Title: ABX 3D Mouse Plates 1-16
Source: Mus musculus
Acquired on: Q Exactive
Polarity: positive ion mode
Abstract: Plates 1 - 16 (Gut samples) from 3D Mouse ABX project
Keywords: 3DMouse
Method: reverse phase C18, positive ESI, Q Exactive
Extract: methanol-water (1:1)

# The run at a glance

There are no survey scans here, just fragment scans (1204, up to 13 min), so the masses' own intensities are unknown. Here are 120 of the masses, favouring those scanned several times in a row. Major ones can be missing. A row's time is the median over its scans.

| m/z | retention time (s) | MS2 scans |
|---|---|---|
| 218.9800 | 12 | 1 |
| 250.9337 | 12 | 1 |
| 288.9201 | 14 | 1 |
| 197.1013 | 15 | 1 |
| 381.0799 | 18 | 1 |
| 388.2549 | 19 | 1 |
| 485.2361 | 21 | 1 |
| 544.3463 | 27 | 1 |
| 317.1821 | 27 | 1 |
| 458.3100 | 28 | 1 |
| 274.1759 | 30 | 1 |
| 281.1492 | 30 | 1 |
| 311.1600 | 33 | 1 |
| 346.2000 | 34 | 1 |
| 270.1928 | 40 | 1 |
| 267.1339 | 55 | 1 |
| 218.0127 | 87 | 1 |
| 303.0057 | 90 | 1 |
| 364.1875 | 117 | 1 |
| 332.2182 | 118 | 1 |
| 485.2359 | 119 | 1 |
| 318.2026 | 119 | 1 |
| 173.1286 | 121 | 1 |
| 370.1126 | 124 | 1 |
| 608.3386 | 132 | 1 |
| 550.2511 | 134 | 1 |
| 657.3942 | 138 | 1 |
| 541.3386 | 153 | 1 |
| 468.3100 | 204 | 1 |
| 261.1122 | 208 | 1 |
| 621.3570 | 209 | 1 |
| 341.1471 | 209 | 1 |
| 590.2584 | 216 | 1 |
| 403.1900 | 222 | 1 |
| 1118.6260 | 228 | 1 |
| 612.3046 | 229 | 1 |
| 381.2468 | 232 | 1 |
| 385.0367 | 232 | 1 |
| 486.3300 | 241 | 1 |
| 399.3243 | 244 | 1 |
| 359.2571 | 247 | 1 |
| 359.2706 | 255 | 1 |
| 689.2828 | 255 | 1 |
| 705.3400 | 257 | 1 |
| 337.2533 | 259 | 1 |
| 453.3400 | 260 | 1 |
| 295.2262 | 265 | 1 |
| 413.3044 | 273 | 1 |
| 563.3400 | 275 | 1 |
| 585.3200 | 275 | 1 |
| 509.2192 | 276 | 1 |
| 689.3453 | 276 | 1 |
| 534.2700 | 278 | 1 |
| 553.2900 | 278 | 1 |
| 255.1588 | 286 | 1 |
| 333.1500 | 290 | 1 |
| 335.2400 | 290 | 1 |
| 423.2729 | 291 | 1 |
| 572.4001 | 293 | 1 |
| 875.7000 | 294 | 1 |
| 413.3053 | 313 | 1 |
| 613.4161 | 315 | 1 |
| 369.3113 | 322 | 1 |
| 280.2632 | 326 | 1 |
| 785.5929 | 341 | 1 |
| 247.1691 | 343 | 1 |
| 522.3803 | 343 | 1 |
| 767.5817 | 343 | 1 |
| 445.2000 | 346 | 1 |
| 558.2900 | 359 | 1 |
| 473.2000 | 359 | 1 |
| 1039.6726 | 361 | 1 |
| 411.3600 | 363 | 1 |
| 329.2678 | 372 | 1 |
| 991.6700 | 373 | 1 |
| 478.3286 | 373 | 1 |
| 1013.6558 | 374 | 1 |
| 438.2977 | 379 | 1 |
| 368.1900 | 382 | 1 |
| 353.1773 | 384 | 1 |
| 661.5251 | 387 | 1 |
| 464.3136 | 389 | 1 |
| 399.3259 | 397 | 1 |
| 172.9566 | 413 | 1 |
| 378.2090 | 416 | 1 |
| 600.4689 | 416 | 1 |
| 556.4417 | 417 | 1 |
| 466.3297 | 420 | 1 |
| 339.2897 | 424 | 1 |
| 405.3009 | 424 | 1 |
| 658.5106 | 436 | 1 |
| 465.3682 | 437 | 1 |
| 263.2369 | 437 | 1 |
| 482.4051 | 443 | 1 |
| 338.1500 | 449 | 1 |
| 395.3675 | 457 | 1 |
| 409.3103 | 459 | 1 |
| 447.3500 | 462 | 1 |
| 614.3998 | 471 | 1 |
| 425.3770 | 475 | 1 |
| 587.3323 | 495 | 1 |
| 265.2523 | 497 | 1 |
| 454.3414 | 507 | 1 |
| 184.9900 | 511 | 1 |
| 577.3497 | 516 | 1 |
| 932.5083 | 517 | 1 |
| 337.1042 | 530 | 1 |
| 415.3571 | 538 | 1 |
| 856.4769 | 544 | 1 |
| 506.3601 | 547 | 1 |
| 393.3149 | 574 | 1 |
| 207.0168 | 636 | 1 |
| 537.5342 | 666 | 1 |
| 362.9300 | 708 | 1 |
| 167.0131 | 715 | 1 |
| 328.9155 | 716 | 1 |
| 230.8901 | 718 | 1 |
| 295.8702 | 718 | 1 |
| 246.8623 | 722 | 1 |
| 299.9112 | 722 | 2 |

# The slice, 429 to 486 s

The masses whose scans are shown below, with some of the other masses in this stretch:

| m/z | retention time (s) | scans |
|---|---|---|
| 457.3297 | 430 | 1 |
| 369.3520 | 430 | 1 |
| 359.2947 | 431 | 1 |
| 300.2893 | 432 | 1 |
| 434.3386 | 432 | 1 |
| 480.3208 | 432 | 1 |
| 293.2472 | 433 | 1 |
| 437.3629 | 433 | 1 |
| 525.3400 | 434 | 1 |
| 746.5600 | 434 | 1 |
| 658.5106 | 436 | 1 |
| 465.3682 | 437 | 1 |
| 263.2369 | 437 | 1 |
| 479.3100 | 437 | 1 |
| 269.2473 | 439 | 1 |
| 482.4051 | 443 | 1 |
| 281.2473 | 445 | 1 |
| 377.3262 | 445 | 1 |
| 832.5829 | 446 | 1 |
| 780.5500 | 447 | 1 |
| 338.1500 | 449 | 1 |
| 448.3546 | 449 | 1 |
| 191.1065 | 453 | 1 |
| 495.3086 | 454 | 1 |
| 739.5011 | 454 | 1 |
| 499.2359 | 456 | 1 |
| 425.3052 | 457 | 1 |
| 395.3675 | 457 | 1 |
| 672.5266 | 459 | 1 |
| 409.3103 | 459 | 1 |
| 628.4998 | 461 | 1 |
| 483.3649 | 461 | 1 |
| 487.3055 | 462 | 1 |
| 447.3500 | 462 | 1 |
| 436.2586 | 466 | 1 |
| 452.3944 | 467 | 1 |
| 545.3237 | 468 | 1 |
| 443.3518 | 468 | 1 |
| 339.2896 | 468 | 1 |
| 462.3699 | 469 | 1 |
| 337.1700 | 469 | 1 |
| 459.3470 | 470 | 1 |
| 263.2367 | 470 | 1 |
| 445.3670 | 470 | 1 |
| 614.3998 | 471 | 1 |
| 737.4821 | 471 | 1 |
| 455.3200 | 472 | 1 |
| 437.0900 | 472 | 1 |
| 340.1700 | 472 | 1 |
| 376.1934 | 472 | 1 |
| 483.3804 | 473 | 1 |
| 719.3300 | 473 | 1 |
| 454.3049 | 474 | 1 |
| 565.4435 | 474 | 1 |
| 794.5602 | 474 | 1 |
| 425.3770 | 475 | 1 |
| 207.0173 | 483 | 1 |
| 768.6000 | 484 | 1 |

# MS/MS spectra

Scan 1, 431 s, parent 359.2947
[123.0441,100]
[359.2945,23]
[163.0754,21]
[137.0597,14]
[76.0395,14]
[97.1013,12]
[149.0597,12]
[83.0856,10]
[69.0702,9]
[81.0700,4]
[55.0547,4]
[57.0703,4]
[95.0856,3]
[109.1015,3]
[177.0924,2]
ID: Ion formula probably C24H39O2+. A better scan would help confirm this.
Fragment ions: m/z 55.0547 C4H7+; m/z 69.0702 C5H9+; m/z 81.0700 C6H9+; m/z 83.0856 C6H11+; m/z 97.1013 C7H13+; m/z 123.0441 C7H7O2+; m/z 137.0597 C8H9O2+; m/z 149.0597 C9H9O2+; m/z 163.0754 C10H11O2+; m/z 359.2945 precursor

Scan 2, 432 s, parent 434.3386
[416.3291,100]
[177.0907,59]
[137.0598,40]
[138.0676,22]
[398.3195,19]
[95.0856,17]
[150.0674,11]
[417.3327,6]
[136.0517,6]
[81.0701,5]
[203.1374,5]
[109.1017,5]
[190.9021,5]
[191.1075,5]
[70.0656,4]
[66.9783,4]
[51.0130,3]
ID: Candidate ion formulas, none certain: C23H49NO4P+, score 0.44; C25H44N3O3+, score 0.34. Neutral losses: H2O to 416.3291, 2 H2O to 398.3195. Low-mass fragments fit 95.0856 C7H11+, 81.0701 C6H9+.

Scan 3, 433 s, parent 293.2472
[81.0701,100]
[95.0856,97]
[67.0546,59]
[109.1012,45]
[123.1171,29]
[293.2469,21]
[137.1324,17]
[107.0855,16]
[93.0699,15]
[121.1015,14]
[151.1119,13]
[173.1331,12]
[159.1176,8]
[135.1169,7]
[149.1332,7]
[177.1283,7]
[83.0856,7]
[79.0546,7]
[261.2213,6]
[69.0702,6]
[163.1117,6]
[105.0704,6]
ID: Tentatively the lipid FA 18:3 methyl ester (C19H32O2, [M+H]+).
Fragment ions: m/z 67.0546 C5H7+; m/z 69.0702 C5H9+; m/z 79.0546 C6H7+; m/z 81.0701 C6H9+; m/z 83.0856 C6H11+; m/z 93.0699 C7H9+; m/z 95.0856 C7H11+; m/z 105.0704 C8H9+; m/z 107.0855 C8H11+; m/z 109.1012 C8H13+; m/z 121.1015 C9H13+; m/z 123.1171 C9H15+; m/z 135.1169 C10H15+; m/z 137.1324 C10H17+; m/z 149.1332 C11H17+; m/z 151.1119 C10H15O+; m/z 159.1176 C12H15+; m/z 163.1117 C11H15O+; m/z 177.1283 C12H17O+; m/z 261.2213 C18H29O+ (CH4O lost); m/z 293.2469 precursor

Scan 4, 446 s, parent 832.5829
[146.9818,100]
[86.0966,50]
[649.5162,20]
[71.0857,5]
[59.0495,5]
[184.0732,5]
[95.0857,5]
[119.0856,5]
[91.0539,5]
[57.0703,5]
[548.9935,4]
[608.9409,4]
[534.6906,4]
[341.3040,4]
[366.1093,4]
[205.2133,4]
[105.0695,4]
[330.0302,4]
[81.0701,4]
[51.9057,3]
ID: Likely formula C46H84NO8P ([M+Na]+, ion C46H84NNaO8P+). Class: Glycerophospholipids.
Fragment ions: m/z 57.0703 C4H9+; m/z 59.0495 C3H7O+; m/z 71.0857 C5H11+; m/z 86.0966 C5H12N+; m/z 91.0539 C7H7+; m/z 95.0857 C7H11+; m/z 105.0695 C8H9+; m/z 119.0856 C9H11+; m/z 146.9818 C2H5NaO4P+; m/z 341.3040 C21H41O3+

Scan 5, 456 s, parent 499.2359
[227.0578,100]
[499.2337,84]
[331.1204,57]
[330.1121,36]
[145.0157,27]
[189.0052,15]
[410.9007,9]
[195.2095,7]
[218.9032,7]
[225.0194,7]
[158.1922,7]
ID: Candidate ion formulas, none certain: C28H36ClN2O4+, score 0.08.

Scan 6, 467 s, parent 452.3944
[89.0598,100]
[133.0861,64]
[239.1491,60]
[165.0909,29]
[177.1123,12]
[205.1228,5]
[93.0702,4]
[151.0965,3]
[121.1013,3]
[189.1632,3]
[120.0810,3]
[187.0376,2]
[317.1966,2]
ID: Likely formula C24H50O6 ([M+NH4]+, ion C24H54NO6+).
Fragment ions: m/z 165.0909 C10H13O2+; m/z 239.1491 C10H23O6+
Chance of each structure for C24H50O6 [M+NH4]+: CCCCCCCCCCCCCCOCCOCCOCCOCCOCCO 0.47; not listed 0.53

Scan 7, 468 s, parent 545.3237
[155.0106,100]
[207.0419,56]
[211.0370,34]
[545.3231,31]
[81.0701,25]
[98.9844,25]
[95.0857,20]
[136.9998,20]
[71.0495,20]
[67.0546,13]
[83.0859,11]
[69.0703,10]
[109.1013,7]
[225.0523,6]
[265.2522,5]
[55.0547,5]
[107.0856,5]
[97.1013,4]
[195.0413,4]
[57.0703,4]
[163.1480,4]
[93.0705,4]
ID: Candidate ion formulas, none certain: C28H50O8P+, score 0.39. Low-mass fragments fit 109.1013 C8H13+, 95.0857 C7H11+, 83.0859 C6H11+, 81.0701 C6H9+, 71.0495 C4H7O+, 69.0703 C5H9+, 67.0546 C5H7+.

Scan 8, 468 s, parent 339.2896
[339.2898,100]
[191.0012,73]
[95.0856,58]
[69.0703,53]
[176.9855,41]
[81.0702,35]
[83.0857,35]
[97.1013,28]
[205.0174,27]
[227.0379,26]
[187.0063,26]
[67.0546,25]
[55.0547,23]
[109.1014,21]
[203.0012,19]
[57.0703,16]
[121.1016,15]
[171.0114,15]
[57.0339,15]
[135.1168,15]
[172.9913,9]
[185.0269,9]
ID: Ion formula probably C21H39O3+. Possibly formed in the source.
Fragment ions: m/z 55.0547 C4H7+; m/z 57.0339 C3H5O+; m/z 57.0703 C4H9+; m/z 67.0546 C5H7+; m/z 69.0703 C5H9+; m/z 81.0702 C6H9+; m/z 83.0857 C6H11+; m/z 95.0856 C7H11+; m/z 97.1013 C7H13+; m/z 109.1014 C8H13+; m/z 121.1016 C9H13+; m/z 135.1168 C10H15+; m/z 339.2898 precursor

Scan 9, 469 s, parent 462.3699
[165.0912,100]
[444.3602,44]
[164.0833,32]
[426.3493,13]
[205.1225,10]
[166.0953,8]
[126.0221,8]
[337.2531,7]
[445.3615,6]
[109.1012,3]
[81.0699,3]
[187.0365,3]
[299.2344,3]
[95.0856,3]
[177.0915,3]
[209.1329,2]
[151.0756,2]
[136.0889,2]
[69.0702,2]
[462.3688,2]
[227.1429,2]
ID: Candidate ion formulas, none certain: C25H53NO4P+, score 0.78; C27H48N3O3+, score 0.20. If right, neutral C25H52NO4P, [M+H]+. Neutral losses: H2O to 444.3602, 2 H2O to 426.3493.

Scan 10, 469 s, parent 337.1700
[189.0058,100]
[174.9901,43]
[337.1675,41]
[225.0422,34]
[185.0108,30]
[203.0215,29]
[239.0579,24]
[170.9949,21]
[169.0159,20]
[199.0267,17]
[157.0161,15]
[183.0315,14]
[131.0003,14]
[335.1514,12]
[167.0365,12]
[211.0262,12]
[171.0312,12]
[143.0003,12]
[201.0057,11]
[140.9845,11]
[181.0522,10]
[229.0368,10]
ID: Probably not a sample metabolite as such: nickel adduct ion, NiC15H35O2S+.

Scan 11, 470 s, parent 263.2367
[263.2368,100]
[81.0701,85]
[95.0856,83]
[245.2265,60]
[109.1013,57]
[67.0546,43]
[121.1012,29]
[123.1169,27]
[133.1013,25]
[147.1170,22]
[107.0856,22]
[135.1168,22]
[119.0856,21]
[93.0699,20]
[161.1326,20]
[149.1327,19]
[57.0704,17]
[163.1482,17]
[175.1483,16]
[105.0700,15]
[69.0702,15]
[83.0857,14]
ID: The ion is C18H31O+. Class: Fatty Acyls.
Fragment ions: m/z 57.0704 C4H9+; m/z 67.0546 C5H7+; m/z 69.0702 C5H9+; m/z 81.0701 C6H9+; m/z 83.0857 C6H11+; m/z 93.0699 C7H9+; m/z 95.0856 C7H11+; m/z 105.0700 C8H9+; m/z 107.0856 C8H11+; m/z 109.1013 C8H13+; m/z 119.0856 C9H11+; m/z 121.1012 C9H13+; m/z 123.1169 C9H15+; m/z 133.1013 C10H13+; m/z 135.1168 C10H15+; m/z 147.1170 C11H15+; m/z 149.1327 C11H17+; m/z 161.1326 C12H17+; m/z 163.1482 C12H19+; m/z 175.1483 C13H19+ (C5H12O lost); m/z 245.2265 C18H29+ (H2O lost); m/z 263.2368 precursor

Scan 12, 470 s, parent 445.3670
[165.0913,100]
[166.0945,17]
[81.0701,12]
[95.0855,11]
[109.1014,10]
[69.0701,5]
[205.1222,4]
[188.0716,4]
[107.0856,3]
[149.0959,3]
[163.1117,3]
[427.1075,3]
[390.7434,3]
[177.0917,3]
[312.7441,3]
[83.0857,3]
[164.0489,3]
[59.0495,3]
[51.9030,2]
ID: Likely formula C29H48O3 ([M+H]+, ion C29H49O3+).
Fragment ions: m/z 69.0701 C5H9+; m/z 81.0701 C6H9+; m/z 95.0855 C7H11+; m/z 109.1014 C8H13+; m/z 165.0913 C10H13O2+; m/z 205.1222 C13H17O2+
Chance of each structure for C29H48O3 [M+H]+: Cc1c(C)c2c(c(C)c1O)CC(=O)C(C)(CCCC(C)CCCC(C)CCCC(C)C)O2 0.13; Cc1c(C)c2c(c(C)c1O)CCC(C)(CCCC(C)CCCC(C)CCCC1(C)CO1)O2 (in silico) 0.03; not listed 0.84

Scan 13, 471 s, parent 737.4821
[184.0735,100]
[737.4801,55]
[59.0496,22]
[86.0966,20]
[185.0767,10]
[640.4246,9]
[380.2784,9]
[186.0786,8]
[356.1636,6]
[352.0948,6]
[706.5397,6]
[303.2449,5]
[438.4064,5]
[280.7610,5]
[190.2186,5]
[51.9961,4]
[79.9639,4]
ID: Low-mass fragments fit 86.0966 C5H12N+, 59.0496 C3H7O+.

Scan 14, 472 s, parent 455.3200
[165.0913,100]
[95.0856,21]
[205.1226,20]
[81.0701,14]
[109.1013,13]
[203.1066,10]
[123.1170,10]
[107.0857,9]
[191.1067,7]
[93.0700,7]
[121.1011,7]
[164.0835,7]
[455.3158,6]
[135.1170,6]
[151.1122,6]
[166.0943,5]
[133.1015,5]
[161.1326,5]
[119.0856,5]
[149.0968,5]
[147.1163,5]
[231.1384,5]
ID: Ion formula probably C22H47O9+. This spectrum alone may not be enough to confirm it.
Fragment ions: m/z 81.0701 C6H9+; m/z 93.0700 C7H9+; m/z 95.0856 C7H11+; m/z 107.0857 C8H11+; m/z 109.1013 C8H13+; m/z 119.0856 C9H11+; m/z 121.1011 C9H13+; m/z 123.1170 C9H15+; m/z 133.1015 C10H13+; m/z 135.1170 C10H15+; m/z 147.1163 C11H15+; m/z 149.0968 C10H13O+; m/z 151.1122 C10H15O+; m/z 161.1326 C12H17+; m/z 165.0913 C10H13O2+; m/z 191.1067 C12H15O2+; m/z 203.1066 C13H15O2+; m/z 205.1226 C13H17O2+; m/z 231.1384 C15H19O2+

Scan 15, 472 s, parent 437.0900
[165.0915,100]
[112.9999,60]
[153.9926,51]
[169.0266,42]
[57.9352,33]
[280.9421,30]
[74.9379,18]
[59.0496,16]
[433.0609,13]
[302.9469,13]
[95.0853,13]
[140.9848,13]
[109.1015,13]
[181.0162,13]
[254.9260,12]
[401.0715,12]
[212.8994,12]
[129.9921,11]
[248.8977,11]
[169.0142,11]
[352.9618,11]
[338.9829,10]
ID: Low-mass fragments fit 109.1015 C8H13+, 95.0853 C7H11+, 59.0496 C3H7O+.

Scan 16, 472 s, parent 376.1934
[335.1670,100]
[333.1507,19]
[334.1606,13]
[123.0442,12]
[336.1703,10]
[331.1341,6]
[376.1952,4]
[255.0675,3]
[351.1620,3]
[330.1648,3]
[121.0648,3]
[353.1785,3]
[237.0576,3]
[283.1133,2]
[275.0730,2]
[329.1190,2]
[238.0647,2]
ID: Candidate ion formulas, none certain: C21H30NO3S+, score 0.23. Low-mass fragments fit 123.0442 C7H7O2+.

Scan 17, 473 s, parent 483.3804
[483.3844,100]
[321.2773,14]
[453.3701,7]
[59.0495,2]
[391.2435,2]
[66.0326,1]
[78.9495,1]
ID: Neutral losses: CH2O to 453.3701. Low-mass fragments fit 59.0495 C3H7O+.

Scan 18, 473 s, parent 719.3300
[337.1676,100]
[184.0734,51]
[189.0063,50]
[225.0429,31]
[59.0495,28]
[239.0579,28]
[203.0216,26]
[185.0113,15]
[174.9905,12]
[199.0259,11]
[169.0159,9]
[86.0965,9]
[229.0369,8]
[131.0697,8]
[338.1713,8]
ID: Low-mass fragments fit 86.0965 C5H12N+, 59.0495 C3H7O+.

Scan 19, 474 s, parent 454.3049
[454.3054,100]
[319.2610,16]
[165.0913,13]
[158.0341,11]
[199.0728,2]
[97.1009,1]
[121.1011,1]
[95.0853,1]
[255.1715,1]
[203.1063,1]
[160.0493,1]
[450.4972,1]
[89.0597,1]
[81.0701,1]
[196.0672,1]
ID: Low-mass fragments fit 121.1011 C9H13+, 97.1009 C7H13+, 95.0853 C7H11+, 89.0597 C4H9O2+, 81.0701 C6H9+.

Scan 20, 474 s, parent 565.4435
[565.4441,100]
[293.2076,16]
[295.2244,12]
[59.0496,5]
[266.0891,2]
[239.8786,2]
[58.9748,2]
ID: Ion formula probably C32H62NaO6+. A better scan would help confirm this.

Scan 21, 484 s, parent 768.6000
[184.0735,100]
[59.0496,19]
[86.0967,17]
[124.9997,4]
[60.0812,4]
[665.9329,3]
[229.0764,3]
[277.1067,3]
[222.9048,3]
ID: Low-mass fragments fit 86.0967 C5H12N+, 59.0496 C3H7O+.

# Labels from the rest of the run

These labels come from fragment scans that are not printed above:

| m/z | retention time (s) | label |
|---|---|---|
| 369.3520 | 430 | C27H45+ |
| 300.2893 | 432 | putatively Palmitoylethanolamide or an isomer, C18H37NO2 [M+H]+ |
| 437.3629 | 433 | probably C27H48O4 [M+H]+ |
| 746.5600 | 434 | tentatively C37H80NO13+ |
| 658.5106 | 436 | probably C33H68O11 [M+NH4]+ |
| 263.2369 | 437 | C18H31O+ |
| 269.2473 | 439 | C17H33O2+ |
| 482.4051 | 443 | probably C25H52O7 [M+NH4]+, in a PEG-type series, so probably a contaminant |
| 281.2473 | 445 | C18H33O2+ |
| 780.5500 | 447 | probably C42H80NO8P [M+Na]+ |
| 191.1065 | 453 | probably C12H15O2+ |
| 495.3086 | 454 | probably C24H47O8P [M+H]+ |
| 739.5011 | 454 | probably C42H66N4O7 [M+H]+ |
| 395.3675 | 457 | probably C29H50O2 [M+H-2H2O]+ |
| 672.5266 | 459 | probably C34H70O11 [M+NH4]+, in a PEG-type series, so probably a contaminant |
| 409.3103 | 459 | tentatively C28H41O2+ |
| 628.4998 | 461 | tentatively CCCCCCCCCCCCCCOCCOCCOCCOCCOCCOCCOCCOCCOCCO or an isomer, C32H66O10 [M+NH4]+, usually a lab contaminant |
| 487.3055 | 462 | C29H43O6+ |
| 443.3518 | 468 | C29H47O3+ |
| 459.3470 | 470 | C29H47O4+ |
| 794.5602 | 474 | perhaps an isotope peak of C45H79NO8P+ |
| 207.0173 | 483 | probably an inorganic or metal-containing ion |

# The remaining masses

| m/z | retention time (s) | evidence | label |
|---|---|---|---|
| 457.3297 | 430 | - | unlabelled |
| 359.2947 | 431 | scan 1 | tentatively C24H39O2+ |
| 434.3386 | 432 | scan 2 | unlabelled |
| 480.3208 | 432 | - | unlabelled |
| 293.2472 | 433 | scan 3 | tentatively FA 18:3 methyl ester, C19H32O2 [M+H]+ |
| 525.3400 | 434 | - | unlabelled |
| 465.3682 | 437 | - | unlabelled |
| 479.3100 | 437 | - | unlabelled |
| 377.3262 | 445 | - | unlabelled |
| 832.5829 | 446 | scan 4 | probably C46H84NO8P [M+Na]+ |
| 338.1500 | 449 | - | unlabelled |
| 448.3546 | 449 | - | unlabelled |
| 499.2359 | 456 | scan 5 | unlabelled |
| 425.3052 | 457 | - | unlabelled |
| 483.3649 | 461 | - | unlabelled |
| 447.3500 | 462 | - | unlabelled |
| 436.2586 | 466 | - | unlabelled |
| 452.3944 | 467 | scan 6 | probably C24H50O6 [M+NH4]+, in a PEG-type series, so probably a contaminant |
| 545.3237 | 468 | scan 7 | unlabelled |
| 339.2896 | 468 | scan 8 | tentatively C21H39O3+ |
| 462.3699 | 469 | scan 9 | unlabelled |
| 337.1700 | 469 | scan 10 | probably a nickel adduct ion |
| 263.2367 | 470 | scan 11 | C18H31O+ |
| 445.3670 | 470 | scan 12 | probably C29H48O3 [M+H]+ |
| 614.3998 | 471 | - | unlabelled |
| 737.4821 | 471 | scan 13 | unlabelled |
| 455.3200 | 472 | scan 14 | tentatively C22H47O9+ |
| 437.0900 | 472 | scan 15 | unlabelled |
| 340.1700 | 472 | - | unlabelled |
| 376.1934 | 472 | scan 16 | unlabelled |
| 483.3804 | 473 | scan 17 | unlabelled |
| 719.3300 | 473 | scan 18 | unlabelled |
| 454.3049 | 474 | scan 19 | unlabelled |
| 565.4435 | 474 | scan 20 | tentatively C32H62NaO6+ |
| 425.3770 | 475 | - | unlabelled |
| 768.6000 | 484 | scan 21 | unlabelled |